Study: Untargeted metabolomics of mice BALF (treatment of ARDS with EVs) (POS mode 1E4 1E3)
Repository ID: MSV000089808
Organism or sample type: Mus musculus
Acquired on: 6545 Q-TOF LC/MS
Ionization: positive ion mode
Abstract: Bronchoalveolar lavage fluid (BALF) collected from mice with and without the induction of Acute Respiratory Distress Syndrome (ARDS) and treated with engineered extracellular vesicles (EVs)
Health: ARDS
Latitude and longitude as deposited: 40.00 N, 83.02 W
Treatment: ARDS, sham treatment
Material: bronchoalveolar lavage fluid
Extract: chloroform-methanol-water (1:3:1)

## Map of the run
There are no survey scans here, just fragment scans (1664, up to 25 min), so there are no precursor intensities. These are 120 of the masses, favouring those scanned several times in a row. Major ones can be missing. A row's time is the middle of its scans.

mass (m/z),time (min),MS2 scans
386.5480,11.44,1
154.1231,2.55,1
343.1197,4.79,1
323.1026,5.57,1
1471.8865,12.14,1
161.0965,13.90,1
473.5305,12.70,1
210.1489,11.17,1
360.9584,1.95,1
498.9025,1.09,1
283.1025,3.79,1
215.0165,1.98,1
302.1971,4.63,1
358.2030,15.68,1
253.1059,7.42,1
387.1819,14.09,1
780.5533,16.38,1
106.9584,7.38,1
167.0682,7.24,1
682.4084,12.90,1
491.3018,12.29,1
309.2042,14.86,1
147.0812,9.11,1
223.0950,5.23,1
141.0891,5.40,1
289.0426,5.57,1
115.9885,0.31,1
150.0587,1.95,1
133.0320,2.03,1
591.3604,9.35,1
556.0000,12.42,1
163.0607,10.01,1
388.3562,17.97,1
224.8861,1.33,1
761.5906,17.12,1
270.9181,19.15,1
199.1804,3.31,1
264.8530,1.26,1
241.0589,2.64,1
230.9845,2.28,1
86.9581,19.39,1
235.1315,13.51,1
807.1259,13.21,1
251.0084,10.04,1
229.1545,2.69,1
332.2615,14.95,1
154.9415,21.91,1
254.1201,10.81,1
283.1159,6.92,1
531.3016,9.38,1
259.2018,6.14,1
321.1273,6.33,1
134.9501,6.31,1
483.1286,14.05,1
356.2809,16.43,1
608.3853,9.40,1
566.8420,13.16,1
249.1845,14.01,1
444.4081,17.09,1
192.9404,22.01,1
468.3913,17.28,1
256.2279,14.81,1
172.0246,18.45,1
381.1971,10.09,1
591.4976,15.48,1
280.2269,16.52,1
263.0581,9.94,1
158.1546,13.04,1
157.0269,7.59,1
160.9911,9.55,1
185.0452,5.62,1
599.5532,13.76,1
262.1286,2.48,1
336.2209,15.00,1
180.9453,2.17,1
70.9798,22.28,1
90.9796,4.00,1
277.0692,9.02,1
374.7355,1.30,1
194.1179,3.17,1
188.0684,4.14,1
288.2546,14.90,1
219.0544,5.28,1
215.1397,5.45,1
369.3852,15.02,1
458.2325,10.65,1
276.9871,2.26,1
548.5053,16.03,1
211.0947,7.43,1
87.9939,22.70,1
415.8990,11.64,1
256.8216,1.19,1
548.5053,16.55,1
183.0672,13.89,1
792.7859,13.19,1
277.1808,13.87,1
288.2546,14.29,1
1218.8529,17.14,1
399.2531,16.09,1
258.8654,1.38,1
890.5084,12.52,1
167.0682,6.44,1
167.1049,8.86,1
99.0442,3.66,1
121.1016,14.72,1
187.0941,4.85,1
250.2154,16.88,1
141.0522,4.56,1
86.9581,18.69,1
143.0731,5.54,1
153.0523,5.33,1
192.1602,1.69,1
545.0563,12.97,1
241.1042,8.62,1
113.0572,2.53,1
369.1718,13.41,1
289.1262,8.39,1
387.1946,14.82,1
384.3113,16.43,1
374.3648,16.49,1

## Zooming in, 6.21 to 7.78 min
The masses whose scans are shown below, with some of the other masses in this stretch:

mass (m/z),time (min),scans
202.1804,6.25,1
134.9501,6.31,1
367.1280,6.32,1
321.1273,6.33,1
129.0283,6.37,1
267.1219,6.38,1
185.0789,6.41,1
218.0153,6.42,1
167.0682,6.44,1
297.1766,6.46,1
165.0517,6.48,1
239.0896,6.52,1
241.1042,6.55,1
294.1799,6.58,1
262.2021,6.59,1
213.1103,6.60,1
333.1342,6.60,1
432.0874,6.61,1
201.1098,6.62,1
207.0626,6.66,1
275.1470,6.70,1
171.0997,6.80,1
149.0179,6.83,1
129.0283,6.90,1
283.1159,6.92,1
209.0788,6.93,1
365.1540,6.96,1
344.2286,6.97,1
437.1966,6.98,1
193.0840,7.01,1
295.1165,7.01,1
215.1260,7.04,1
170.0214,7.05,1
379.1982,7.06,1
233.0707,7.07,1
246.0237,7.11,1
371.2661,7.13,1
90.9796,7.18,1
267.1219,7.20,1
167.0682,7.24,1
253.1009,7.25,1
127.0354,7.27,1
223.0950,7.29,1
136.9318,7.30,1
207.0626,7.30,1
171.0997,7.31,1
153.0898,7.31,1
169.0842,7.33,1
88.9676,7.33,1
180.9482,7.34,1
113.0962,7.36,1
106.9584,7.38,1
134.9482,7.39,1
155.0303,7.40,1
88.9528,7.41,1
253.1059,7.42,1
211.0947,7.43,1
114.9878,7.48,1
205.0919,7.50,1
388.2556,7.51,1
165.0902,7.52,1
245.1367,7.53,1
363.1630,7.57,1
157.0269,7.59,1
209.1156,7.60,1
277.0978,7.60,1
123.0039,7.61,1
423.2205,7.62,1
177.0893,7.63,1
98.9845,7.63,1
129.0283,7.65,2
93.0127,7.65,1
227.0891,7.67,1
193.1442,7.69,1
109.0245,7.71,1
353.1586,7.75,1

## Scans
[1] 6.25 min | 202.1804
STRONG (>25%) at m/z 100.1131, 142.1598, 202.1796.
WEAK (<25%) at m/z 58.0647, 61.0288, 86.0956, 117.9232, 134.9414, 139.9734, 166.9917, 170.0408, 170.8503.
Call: Likely formula C11H23NO2 ([M+H]+, ion C11H24NO2+). (p = 0.96). Class: Carboxylic acids and derivatives.
Peaks: m/z 86.0956 C5H12N+; m/z 100.1131 C6H14N+; m/z 142.1598 C9H20N+ loss of C2H4O2; m/z 202.1796 C11H24NO2+ precursor

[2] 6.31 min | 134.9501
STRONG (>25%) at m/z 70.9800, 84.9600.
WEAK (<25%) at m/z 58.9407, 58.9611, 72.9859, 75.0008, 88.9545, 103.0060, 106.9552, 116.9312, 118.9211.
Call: Reads as inorganic or metal-containing ion. (p = 0.80)

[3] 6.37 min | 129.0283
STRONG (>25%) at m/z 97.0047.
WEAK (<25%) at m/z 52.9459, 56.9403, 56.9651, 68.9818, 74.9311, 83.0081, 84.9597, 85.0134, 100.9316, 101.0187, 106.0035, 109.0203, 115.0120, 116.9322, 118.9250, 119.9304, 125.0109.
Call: Reads as inorganic or metal-containing ion. This scan alone may not settle the call. (p = 0.77)

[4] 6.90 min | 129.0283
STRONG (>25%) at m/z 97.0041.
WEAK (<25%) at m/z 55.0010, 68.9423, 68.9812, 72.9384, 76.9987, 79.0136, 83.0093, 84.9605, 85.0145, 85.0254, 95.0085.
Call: Reads as inorganic or metal-containing ion. This scan alone may not settle the call. (p = 0.64)

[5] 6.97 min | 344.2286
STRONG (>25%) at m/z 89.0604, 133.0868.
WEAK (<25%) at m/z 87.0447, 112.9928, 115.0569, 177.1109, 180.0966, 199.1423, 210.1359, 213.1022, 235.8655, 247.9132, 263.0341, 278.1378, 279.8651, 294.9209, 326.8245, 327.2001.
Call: [M+NH4]+ of C14H30O8; best candidate, uncertain: heptaethylene glycol, OCCOCCOCCOCCOCCOCCOCCO. This ion alone may not settle the call. (p = 0.53).
Peaks: m/z 87.0447 C4H7O2+; m/z 89.0604 C4H9O2+; m/z 133.0868 C6H13O3+; m/z 327.2001 C14H31O8+ loss of NH3

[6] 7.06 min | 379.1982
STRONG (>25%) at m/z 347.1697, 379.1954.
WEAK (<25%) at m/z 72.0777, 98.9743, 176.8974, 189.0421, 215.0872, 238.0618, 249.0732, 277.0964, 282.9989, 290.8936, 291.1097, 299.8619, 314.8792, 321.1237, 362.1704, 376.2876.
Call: Mass differences fit CH4O to 347.1697. Formula candidates: C18H27N4O5+, score 0.28. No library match.

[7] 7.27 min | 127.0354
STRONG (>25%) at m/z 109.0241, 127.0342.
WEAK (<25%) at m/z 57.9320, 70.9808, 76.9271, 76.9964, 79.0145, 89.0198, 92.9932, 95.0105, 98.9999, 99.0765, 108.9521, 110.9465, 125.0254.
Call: Likely magnesium adduct ion: MgC3H7N2O2+. This scan alone may not settle the call. (p = 0.67)

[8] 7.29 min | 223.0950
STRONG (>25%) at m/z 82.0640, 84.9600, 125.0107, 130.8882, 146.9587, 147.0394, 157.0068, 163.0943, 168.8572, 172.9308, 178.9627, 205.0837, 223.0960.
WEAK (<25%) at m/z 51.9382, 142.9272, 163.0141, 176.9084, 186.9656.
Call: Mass differences fit H2O to 205.0837. No formula scored well. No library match.

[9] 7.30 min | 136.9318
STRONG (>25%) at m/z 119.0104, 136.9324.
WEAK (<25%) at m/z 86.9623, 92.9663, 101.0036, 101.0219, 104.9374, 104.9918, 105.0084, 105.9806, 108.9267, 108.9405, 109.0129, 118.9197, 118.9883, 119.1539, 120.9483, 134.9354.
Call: Reads as inorganic or metal-containing ion. This scan alone may not settle the call. (p = 0.70)

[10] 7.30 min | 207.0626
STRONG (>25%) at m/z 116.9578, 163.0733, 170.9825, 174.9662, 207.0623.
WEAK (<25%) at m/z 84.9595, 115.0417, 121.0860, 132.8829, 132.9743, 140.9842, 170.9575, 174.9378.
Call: Mass differences fit CO2 to 163.0733. No formula scored well. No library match.

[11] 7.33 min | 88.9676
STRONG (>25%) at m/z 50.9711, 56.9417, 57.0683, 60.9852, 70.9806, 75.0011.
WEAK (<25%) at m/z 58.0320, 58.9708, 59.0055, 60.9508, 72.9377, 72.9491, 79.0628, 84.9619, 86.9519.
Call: Reads as inorganic or metal-containing ion. This scan alone may not settle the call. (p = 0.78)

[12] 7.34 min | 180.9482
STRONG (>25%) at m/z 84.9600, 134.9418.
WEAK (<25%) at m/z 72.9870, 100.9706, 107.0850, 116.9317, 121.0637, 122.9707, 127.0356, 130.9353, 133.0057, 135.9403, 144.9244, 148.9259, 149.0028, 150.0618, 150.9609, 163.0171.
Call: Reads as inorganic or metal-containing ion. (p = 0.80)

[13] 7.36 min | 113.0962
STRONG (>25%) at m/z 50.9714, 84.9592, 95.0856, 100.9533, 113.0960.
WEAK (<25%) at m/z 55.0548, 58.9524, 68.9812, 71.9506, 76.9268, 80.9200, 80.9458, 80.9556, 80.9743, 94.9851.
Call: Mass differences fit H2O to 95.0856. No formula scored well. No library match.

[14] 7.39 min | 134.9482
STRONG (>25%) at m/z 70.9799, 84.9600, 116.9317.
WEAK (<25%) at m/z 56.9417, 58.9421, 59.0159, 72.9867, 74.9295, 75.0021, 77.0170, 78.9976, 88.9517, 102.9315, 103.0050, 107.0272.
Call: Reads as inorganic or metal-containing ion. (p = 0.80)

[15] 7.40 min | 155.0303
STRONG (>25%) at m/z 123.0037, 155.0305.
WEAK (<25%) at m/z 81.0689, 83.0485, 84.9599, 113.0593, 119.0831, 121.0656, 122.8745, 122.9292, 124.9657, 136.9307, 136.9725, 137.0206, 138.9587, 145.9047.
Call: Mass differences fit CH4O to 123.0037. No formula scored well. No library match.

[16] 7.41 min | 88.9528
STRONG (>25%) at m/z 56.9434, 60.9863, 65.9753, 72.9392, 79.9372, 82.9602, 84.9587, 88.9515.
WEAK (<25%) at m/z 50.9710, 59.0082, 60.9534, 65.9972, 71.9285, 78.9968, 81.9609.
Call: Reads as inorganic or metal-containing ion. This scan alone may not settle the call. (p = 0.76)

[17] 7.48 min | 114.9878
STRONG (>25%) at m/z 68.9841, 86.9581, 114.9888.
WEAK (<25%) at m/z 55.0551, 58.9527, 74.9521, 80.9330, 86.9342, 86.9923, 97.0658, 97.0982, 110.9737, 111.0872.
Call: Reads as inorganic or metal-containing ion. (p = 0.80)

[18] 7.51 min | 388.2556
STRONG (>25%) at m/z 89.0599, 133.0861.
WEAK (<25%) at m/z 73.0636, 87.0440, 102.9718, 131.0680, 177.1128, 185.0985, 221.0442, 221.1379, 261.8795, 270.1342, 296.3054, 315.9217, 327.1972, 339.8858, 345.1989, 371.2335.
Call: Likely Octaethylene glycol, OCCOCCOCCOCCOCCOCCOCCOCCO (C16H34O9, [M+NH4]+). (p = 0.89). Class: Organooxygen compounds.
Peaks: m/z 87.0440 C4H7O2+; m/z 89.0599 C4H9O2+; m/z 133.0861 C6H13O3+; m/z 177.1128 C8H17O4+
Structure candidates for C16H34O9 [M+NH4]+, most likely first: Octaethylene glycol, OCCOCCOCCOCCOCCOCCOCCOCCO: 0.89; none of these: 0.11

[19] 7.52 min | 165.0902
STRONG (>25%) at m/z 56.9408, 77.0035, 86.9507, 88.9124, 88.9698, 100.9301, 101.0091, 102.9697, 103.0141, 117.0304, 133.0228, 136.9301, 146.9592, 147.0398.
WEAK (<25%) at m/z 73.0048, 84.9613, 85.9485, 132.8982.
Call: Ion formula probably C10H13O2+. The call may need more than this one scan. Some main peaks are unassigned, so the spectrum may be mixed.

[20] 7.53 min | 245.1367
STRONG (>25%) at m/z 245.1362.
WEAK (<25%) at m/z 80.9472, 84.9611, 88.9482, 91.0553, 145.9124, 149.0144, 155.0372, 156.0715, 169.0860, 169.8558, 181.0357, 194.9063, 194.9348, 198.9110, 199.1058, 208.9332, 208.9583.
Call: Ion formula probably C10H22NaO5+. This ion alone may not settle the call.

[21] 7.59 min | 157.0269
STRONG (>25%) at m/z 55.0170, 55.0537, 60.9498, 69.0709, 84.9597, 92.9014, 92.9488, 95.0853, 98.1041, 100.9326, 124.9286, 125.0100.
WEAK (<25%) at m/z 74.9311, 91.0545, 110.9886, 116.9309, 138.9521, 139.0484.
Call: No formula scored well. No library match.

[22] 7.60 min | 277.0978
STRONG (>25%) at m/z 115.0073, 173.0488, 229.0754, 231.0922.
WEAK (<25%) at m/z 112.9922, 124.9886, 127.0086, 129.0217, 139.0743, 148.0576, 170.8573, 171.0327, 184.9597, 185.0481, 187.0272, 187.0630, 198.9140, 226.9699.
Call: Likely calcium adduct ion: CaC10H21O6+. (p = 0.79)

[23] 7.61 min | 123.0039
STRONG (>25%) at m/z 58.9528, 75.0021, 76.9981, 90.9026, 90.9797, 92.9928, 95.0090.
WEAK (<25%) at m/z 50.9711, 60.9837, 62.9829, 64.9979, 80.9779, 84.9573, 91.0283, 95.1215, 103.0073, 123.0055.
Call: Mass differences fit CO to 95.0090, CH2O to 92.9928, CH2O2 to 76.9981, C2H4O2 to 62.9829. No formula scored well. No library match.

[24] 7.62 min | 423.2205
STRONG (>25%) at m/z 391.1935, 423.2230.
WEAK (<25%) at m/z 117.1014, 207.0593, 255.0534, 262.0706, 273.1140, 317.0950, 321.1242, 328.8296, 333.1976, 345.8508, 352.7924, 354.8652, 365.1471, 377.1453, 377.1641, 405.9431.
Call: Ion formula probably C26H32ClN2O+. (p = 0.59).
Peaks: m/z 117.1014 C5H13N2O+; m/z 391.1935 C25H28ClN2+ loss of CH4O; m/z 423.2230 C26H32ClN2O+ precursor
Structure candidates for C26H31ClN2O [M+H]+, most likely first: CCNc1ccc(C(OC)(c2ccc(NCC)c(C)c2)c2ccccc2Cl)cc1C: 0.44; none of these: 0.56

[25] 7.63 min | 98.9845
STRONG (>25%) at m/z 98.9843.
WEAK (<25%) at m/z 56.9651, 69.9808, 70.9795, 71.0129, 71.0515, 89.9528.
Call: Reads as inorganic or metal-containing ion. (p = 0.80)

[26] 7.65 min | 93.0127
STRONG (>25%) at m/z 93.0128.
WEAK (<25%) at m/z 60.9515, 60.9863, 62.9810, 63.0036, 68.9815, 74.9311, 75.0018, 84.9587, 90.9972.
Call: Reads as inorganic or metal-containing ion. (p = 0.80)

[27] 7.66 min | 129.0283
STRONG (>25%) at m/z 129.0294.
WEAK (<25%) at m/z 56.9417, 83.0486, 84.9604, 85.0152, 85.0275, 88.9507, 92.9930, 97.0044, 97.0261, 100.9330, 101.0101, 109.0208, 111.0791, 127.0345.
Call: Reads as inorganic or metal-containing ion. (p = 0.80)

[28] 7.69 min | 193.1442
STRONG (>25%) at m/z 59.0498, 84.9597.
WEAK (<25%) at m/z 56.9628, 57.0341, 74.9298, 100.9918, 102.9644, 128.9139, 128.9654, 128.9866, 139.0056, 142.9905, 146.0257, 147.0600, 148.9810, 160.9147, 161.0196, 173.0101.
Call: Likely formula C9H20O4 ([M+H]+, ion C9H21O4+). Some main peaks are unassigned, so the spectrum may be mixed.

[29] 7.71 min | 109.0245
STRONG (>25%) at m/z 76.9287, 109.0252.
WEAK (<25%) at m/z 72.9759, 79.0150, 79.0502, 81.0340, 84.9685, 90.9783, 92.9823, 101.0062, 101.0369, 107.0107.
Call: Mass differences fit CH2O to 79.0150. No formula scored well. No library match.

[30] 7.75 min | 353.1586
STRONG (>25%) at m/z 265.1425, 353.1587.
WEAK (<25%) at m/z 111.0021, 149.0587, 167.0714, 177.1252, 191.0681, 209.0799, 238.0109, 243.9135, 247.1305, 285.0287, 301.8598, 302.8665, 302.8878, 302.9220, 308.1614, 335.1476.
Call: Likely formula C16H26O7 ([M+Na]+, ion C16H26NaO7+). This scan alone may not settle the call. (p = 0.76).
Peaks: m/z 149.0587 C9H9O2+; m/z 167.0714 C9H11O3+; m/z 177.1252 C10H18NaO+; m/z 191.0681 C9H12NaO3+; m/z 247.1305 C13H20NaO3+; m/z 335.1476 C16H24NaO6+ loss of H2O; m/z 353.1587 C16H26NaO7+ precursor

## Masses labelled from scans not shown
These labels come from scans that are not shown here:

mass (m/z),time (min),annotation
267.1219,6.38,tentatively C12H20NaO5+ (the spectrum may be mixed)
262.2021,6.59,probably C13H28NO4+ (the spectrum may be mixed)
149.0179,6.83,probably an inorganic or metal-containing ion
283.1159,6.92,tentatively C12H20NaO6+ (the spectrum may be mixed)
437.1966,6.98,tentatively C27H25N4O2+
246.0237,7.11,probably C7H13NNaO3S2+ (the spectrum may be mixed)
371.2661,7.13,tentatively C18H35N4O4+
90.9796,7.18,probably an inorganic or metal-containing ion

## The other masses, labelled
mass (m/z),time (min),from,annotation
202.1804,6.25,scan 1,probably C11H23NO2 [M+H]+
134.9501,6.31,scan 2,probably an inorganic or metal-containing ion
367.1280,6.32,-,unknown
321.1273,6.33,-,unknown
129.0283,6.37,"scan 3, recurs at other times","probably an inorganic or metal-containing ion (perhaps background, or a peak's tail)"
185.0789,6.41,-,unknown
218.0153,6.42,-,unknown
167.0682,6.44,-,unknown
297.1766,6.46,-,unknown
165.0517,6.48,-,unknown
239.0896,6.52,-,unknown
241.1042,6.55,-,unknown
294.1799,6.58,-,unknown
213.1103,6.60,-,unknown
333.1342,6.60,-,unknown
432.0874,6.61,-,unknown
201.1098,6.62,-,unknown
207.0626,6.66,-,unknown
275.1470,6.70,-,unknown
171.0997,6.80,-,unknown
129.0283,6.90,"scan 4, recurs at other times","probably an inorganic or metal-containing ion (perhaps background, or a peak's tail)"
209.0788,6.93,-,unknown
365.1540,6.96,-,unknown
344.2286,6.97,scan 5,"tentatively heptaethylene glycol, C14H30O8 [M+NH4]+, usually a lab contaminant"
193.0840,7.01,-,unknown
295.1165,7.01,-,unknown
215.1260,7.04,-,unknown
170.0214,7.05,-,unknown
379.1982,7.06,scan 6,unknown
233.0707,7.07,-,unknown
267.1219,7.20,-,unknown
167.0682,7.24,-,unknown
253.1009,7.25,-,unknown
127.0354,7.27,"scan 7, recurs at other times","probably a magnesium adduct ion (perhaps background, or a peak's tail)"
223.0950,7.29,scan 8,unknown
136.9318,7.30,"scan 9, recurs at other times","probably an inorganic or metal-containing ion (perhaps background, or a peak's tail)"
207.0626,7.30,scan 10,unknown
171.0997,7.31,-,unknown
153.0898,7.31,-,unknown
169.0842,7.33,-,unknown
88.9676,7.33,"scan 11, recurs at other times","probably an inorganic or metal-containing ion (perhaps background, or a peak's tail)"
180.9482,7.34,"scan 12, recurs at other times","probably an inorganic or metal-containing ion (perhaps background, or a peak's tail)"
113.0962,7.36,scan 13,unknown
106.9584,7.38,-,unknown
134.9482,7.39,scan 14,probably an inorganic or metal-containing ion
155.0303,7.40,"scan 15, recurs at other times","unknown (perhaps background, or a peak's tail)"
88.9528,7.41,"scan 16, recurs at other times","probably an inorganic or metal-containing ion (perhaps background, or a peak's tail)"
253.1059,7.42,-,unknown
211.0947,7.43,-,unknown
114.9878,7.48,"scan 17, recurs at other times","probably an inorganic or metal-containing ion (perhaps background, or a peak's tail)"
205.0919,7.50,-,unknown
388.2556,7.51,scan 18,"likely Octaethylene glycol, C16H34O9 [M+NH4]+, usually a lab contaminant"
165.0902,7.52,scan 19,tentatively C10H13O2+ (the spectrum may be mixed)
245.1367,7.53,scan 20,tentatively C10H22NaO5+
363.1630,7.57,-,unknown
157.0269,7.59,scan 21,unknown
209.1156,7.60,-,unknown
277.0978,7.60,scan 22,probably a calcium adduct ion
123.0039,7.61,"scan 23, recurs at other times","unknown (perhaps background, or a peak's tail)"
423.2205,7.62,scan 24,tentatively C26H32ClN2O+
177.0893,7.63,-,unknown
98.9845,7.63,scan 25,probably an inorganic or metal-containing ion
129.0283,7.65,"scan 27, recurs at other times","probably an inorganic or metal-containing ion (perhaps background, or a peak's tail)"
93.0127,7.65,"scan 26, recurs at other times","probably an inorganic or metal-containing ion (perhaps background, or a peak's tail)"
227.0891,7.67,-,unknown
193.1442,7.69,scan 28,probably C9H20O4 [M+H]+ (the spectrum may be mixed)
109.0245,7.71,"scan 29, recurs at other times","unknown (perhaps background, or a peak's tail)"
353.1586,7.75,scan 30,probably C16H26O7 [M+Na]+